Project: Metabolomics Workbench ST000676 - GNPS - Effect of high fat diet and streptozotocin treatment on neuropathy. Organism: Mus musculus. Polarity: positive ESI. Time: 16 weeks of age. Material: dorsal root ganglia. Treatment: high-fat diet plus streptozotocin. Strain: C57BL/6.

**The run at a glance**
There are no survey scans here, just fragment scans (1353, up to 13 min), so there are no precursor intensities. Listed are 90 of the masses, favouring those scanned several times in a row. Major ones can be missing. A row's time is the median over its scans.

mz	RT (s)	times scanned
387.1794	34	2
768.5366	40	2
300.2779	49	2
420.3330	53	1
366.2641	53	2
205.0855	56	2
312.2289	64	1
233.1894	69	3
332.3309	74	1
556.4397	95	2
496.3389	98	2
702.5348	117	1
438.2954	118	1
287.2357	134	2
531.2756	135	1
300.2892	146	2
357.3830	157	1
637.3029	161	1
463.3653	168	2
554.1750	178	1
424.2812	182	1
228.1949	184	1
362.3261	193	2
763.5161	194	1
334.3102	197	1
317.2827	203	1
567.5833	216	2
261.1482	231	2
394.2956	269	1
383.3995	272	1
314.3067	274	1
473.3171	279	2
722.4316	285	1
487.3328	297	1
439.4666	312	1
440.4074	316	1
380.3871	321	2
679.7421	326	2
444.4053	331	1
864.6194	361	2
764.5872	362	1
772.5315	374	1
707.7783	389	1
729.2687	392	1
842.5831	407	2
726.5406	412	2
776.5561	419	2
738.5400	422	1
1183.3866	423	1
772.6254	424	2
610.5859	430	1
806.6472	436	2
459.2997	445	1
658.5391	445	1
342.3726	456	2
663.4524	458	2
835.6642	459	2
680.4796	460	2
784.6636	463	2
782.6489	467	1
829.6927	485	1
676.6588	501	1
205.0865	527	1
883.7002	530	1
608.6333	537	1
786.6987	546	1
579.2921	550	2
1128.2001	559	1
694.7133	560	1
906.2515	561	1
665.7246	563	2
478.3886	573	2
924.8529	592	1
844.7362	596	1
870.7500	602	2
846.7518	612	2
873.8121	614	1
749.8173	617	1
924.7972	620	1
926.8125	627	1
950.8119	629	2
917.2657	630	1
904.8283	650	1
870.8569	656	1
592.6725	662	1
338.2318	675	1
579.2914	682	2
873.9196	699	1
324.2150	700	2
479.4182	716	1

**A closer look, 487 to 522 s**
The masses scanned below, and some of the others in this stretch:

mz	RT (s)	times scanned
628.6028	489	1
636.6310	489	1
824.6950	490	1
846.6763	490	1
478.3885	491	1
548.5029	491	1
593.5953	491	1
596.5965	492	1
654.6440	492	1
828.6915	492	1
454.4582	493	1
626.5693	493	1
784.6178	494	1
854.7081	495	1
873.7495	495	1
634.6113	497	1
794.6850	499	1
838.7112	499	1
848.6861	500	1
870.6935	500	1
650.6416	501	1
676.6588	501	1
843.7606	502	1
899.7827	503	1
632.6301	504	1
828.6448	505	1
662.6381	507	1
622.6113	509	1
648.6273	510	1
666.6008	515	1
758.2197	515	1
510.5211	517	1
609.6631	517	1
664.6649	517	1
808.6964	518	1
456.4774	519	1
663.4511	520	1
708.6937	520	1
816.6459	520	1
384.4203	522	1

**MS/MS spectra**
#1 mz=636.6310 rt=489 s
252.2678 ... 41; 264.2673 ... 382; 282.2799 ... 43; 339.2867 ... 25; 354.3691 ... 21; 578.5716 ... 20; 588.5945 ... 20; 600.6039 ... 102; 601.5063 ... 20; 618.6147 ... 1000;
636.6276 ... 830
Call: Tentatively the lipid Cer 41:1;O2 (C41H81NO3, [M+H]+). Estimated probability 0.55.
Peak assignments: 252.2678 = C17H34N+; 264.2673 = C18H34N+; 282.2799 = C18H36NO+; 600.6039 = C41H78NO+; 618.6147 = C41H80NO2+; 636.6276 = C41H82NO3+ precursor

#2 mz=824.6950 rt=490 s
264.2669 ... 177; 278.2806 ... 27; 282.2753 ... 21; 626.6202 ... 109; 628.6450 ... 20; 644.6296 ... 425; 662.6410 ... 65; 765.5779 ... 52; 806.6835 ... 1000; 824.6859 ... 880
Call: Precursor loses H2O to 806.6835, C6H12O6 to 644.6296.

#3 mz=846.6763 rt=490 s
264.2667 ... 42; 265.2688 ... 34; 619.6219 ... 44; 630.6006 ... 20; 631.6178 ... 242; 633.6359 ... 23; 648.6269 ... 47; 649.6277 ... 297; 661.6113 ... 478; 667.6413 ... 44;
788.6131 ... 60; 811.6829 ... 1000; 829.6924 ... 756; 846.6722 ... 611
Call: Lipid HexCer 43:2;O2 (C49H93NO8, [M+Na]+); chains and positions are not fixed. Another ion of the same compound would help confirm this. Estimated probability 0.92.
Peak assignments: 667.6413 = C46H83O2+; 846.6722 = C49H93NNaO8+ precursor

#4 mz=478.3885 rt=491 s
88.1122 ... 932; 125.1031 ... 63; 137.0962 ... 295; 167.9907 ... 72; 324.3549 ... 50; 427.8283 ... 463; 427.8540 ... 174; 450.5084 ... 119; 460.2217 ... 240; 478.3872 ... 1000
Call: Best ion formula, uncertain: C29H52NO4+. Estimated probability 0.66. Class: Steroids and steroid derivatives.
Peak assignments: 88.1122 = C5H14N+; 137.0962 = C9H13O+; 478.3872 = C29H52NO4+ precursor

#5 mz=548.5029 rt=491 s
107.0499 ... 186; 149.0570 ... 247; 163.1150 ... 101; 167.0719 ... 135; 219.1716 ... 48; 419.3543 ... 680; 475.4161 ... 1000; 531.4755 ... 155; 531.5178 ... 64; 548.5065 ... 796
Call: Ion formula C35H66NO3+; adduct and structure open. Estimated probability 1.00. Class: Fatty Acyls.
Peak assignments: 107.0499 = C7H7O+; 419.3543 = C27H47O3+; 475.4161 = C31H55O3+; 531.4755 = C35H63O3+; 548.5065 = C35H66NO3+ precursor

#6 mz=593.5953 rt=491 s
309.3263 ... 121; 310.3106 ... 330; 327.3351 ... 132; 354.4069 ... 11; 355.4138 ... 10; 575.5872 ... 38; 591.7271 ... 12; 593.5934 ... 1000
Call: [M+H]+ of C38H76N2O2; probably CCCCCCCCCCCCCCCCCC(=O)NCCNC(=O)CCCCCCCCCCCCCCCCC or a near isomer. Estimated probability 0.74. Class: Fatty Acyls.
Peak assignments: 309.3263 = C20H41N2+; 310.3106 = C20H40NO+; 327.3351 = C20H43N2O+; 575.5872 = C38H75N2O+; 593.5934 = C38H77N2O2+ precursor

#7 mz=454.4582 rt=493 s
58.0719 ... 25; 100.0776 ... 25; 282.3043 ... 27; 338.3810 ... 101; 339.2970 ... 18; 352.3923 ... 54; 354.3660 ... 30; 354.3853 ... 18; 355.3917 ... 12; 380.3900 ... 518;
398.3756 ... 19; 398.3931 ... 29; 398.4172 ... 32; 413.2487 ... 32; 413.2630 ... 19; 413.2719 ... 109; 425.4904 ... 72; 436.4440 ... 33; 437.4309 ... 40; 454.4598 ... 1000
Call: Tentative formulas, best first: C29H60NO2+ 0.65. If right, neutral C29H59NO2, [M+H]+. Assuming C29H60NO2+: peaks explained: 380.3900 C25H50NO+, 352.3923 C24H50N+.

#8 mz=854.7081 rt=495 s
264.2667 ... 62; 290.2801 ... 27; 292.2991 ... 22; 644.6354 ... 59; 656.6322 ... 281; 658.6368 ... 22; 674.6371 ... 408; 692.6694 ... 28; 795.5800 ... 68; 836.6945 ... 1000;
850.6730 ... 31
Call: Tentatively the lipid HexCer 44:2;O3 (C50H95NO9, [M+H]+). Estimated probability 0.51.
Peak assignments: 264.2667 = C18H34N+; 644.6354 = C43H82NO2+; 656.6322 = C44H82NO2+; 674.6371 = C48H82O+•; 836.6945 = C50H94NO8+

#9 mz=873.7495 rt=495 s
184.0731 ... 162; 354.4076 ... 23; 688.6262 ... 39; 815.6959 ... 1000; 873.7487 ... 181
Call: Best ion formula, uncertain: C50H101N2O9+. Another ion of the same compound would help confirm this. Estimated probability 0.56.
Peak assignments: 815.6959 = C48H95O9+; 873.7487 = C50H101N2O9+ precursor

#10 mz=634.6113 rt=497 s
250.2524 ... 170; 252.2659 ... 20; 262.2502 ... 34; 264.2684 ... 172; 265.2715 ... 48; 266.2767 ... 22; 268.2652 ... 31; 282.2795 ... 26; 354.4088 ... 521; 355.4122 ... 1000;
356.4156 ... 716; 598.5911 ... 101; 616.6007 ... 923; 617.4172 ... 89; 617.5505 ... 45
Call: Ion formula C41H80NO3+; adduct and structure open. Estimated probability 0.98. Class: Sphingolipids.
Peak assignments: 250.2524 = C17H32N+; 264.2684 = C18H34N+; 354.4088 = C24H52N+; 598.5911 = C41H76NO+; 616.6007 = C41H78NO2+

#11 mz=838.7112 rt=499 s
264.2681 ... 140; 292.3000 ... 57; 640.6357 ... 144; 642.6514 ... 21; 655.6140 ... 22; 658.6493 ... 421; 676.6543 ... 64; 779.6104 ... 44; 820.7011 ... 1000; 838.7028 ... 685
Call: Precursor loses H2O to 820.7011, C6H12O6 to 658.6493.

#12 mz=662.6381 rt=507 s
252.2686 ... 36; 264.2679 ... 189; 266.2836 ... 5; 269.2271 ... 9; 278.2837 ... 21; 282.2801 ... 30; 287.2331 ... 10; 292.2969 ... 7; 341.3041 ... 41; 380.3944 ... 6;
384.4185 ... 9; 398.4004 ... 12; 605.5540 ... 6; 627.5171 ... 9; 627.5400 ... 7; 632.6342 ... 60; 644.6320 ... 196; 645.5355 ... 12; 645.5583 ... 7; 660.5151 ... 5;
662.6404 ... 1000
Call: [M+H]+ of C43H83NO3. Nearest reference: Cer 18:1;O2/25:1; the fit is partial. Belongs to ceramide.
Peak assignments: 252.2686 = C17H34N+; 264.2679 = C18H34N+; 266.2836 = C18H36N+; 278.2837 = C19H36N+; 282.2801 = C18H36NO+; 398.4004 = C25H52NO2+; 644.6320 = C43H82NO2+; 662.6404 = C43H84NO3+ precursor

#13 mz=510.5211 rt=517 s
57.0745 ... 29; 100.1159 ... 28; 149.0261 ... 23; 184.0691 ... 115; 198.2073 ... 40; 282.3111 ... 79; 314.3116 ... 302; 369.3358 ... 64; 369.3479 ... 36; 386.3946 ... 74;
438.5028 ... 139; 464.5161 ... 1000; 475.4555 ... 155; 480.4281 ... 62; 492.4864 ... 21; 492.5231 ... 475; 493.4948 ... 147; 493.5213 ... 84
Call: Best ion formula, uncertain: C33H68NO2+. Estimated probability 0.58.
Peak assignments: 438.5028 = C30H64N+; 464.5161 = C32H66N+; 493.4948 = C33H65O2+

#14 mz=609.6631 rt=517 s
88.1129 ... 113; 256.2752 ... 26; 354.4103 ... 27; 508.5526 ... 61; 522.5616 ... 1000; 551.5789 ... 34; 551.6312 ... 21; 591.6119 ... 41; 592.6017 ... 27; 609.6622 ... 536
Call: Likely inorganic or metal-containing ion. Estimated probability 0.80.

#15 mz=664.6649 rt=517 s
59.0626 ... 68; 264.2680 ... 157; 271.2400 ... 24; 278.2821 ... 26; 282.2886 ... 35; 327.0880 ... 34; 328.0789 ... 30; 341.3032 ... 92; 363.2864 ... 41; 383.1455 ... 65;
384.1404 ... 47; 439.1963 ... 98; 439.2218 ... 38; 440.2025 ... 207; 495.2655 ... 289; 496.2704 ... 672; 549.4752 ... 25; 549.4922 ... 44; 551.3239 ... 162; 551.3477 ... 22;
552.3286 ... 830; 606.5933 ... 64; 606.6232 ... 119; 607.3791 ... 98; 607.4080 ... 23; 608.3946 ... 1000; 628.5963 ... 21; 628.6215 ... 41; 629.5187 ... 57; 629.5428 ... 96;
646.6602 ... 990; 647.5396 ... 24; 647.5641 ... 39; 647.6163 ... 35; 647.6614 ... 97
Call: Ion formula C43H86NO3+; adduct and structure open.

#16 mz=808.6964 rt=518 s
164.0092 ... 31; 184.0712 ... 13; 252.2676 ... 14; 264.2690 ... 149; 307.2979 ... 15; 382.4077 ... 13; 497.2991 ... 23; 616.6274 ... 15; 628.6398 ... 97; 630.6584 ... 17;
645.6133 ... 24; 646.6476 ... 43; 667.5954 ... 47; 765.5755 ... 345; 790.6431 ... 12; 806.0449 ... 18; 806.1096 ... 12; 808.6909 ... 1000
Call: Best ion formula, uncertain: C49H94NO7+.

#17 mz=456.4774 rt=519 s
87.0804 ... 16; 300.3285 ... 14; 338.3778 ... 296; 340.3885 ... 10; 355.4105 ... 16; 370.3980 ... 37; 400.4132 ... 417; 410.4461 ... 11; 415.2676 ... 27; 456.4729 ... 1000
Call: Tentative formulas, best first: C29H62NO2+ 0.61. If right, neutral C29H61NO2, [M+H]+. Assuming C29H62NO2+: assigned ions: 400.4132 C25H54NO2+, 338.3778 C23H48N+.

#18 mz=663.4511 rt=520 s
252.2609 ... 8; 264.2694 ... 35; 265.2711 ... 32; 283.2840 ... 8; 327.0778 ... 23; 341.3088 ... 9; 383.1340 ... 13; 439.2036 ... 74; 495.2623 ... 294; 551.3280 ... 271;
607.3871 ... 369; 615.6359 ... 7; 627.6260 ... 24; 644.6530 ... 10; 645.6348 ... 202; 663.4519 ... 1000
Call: [M+H]+ of C42H63O4P; probably Tris(2,4-di-tert-butylphenyl)phosphate, CC(C)(C)c1ccc(OP(=O)(Oc2ccc(C(C)(C)C)cc2C(C)(C)C)Oc2ccc(C(C)(C)C)cc2C(C)(C)C)c(C(C)(C)C)c1 or a near isomer. Estimated probability 0.81. Class: Organic phosphoric acids and derivatives.
Ranked candidates for C42H63O4P [M+H]+: Tris(2,4-di-tert-butylphenyl)phosphate, CC(C)(C)c1ccc(OP(=O)(Oc2ccc(C(C)(C)C)cc2C(C)(C)C)Oc2ccc(C(C)(C)C)cc2C(C)(C)C)c(C(C)(C)C)c1 42%; tris(3,5-ditert-butylphenyl) phosphate, CC(C)(C)c1cc(OP(=O)(Oc2cc(C(C)(C)C)cc(C(C)(C)C)c2)Oc2cc(C(C)(C)C)cc(C(C)(C)C)c2)cc(C(C)(C)C)c1 6%; tris(2,5-ditert-butylphenyl) phosphate, CC(C)(C)c1ccc(C(C)(C)C)c(OP(=O)(Oc2cc(C(C)(C)C)ccc2C(C)(C)C)Oc2cc(C(C)(C)C)ccc2C(C)(C)C)c1 4%; tris(3,4-ditert-butylphenyl) phosphate, CC(C)(C)c1ccc(OP(=O)(Oc2ccc(C(C)(C)C)c(C(C)(C)C)c2)Oc2ccc(C(C)(C)C)c(C(C)(C)C)c2)cc1C(C)(C)C 4%; something else 44%
Peak assignments: 439.2036 = C26H32O4P+; 495.2623 = C30H40O4P+; 551.3280 = C34H48O4P+; 607.3871 = C38H56O4P+; 663.4519 = C42H64O4P+ precursor

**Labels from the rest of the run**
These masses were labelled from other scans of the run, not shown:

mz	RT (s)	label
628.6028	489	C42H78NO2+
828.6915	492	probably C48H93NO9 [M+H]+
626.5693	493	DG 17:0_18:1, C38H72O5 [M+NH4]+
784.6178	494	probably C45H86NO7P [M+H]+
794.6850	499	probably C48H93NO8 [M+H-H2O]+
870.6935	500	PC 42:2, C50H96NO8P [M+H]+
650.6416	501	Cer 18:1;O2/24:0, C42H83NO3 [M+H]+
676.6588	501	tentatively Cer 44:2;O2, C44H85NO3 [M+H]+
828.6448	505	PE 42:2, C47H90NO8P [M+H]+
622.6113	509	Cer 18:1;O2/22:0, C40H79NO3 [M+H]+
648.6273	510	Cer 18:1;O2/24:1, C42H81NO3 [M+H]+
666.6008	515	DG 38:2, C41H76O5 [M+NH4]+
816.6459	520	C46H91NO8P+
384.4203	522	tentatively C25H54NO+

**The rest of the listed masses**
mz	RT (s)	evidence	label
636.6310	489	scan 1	tentatively Cer 41:1;O2, C41H81NO3 [M+H]+
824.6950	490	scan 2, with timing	probably [M+H]+ of the molecule that gives 846.6763 (likely HexCer 43:2;O2)
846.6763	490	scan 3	likely HexCer 43:2;O2, C49H93NO8 [M+Na]+
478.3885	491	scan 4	tentatively C29H52NO4+
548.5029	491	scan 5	C35H66NO3+
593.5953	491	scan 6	likely CCCCCCCCCCCCCCCCCC(=O)NCCNC(=O)CCCCCCCCCCCCCCCCC or an isomer, C38H76N2O2 [M+H]+, usually a lab contaminant
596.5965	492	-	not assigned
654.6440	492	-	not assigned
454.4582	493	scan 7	not assigned
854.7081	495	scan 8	tentatively HexCer 44:2;O3, C50H95NO9 [M+H]+
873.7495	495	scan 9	tentatively C50H101N2O9+
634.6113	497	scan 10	C41H80NO3+
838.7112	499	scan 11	not assigned
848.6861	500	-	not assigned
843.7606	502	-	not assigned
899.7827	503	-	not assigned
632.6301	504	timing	probably [M+H-H2O]+ of the molecule that gives 650.6416 (Cer 18:1;O2/24:0)
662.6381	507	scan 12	tentatively Cer 18:1;O2/25:1 or an isomer, C43H83NO3 [M+H]+
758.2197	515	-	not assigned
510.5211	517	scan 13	tentatively C33H68NO2+
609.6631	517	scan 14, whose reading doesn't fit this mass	not assigned
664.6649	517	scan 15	probably C43H86NO3+
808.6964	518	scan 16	tentatively C49H94NO7+
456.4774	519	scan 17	not assigned
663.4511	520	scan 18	likely Tris(2,4-di-tert-butylphenyl)phosphate or an isomer, C42H63O4P [M+H]+, usually a lab contaminant
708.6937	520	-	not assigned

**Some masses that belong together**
- At 490 s, 2 masses probably come from one molecule, likely HexCer 43:2;O2 (C49H93NO8): 846.6763 [M+Na]+ and 824.6950 [M+H]+.
- At 501 s, 2 masses probably come from one molecule, Cer 18:1;O2/24:0 (C42H83NO3): 650.6416 [M+H]+ and 632.6301 [M+H-H2O]+.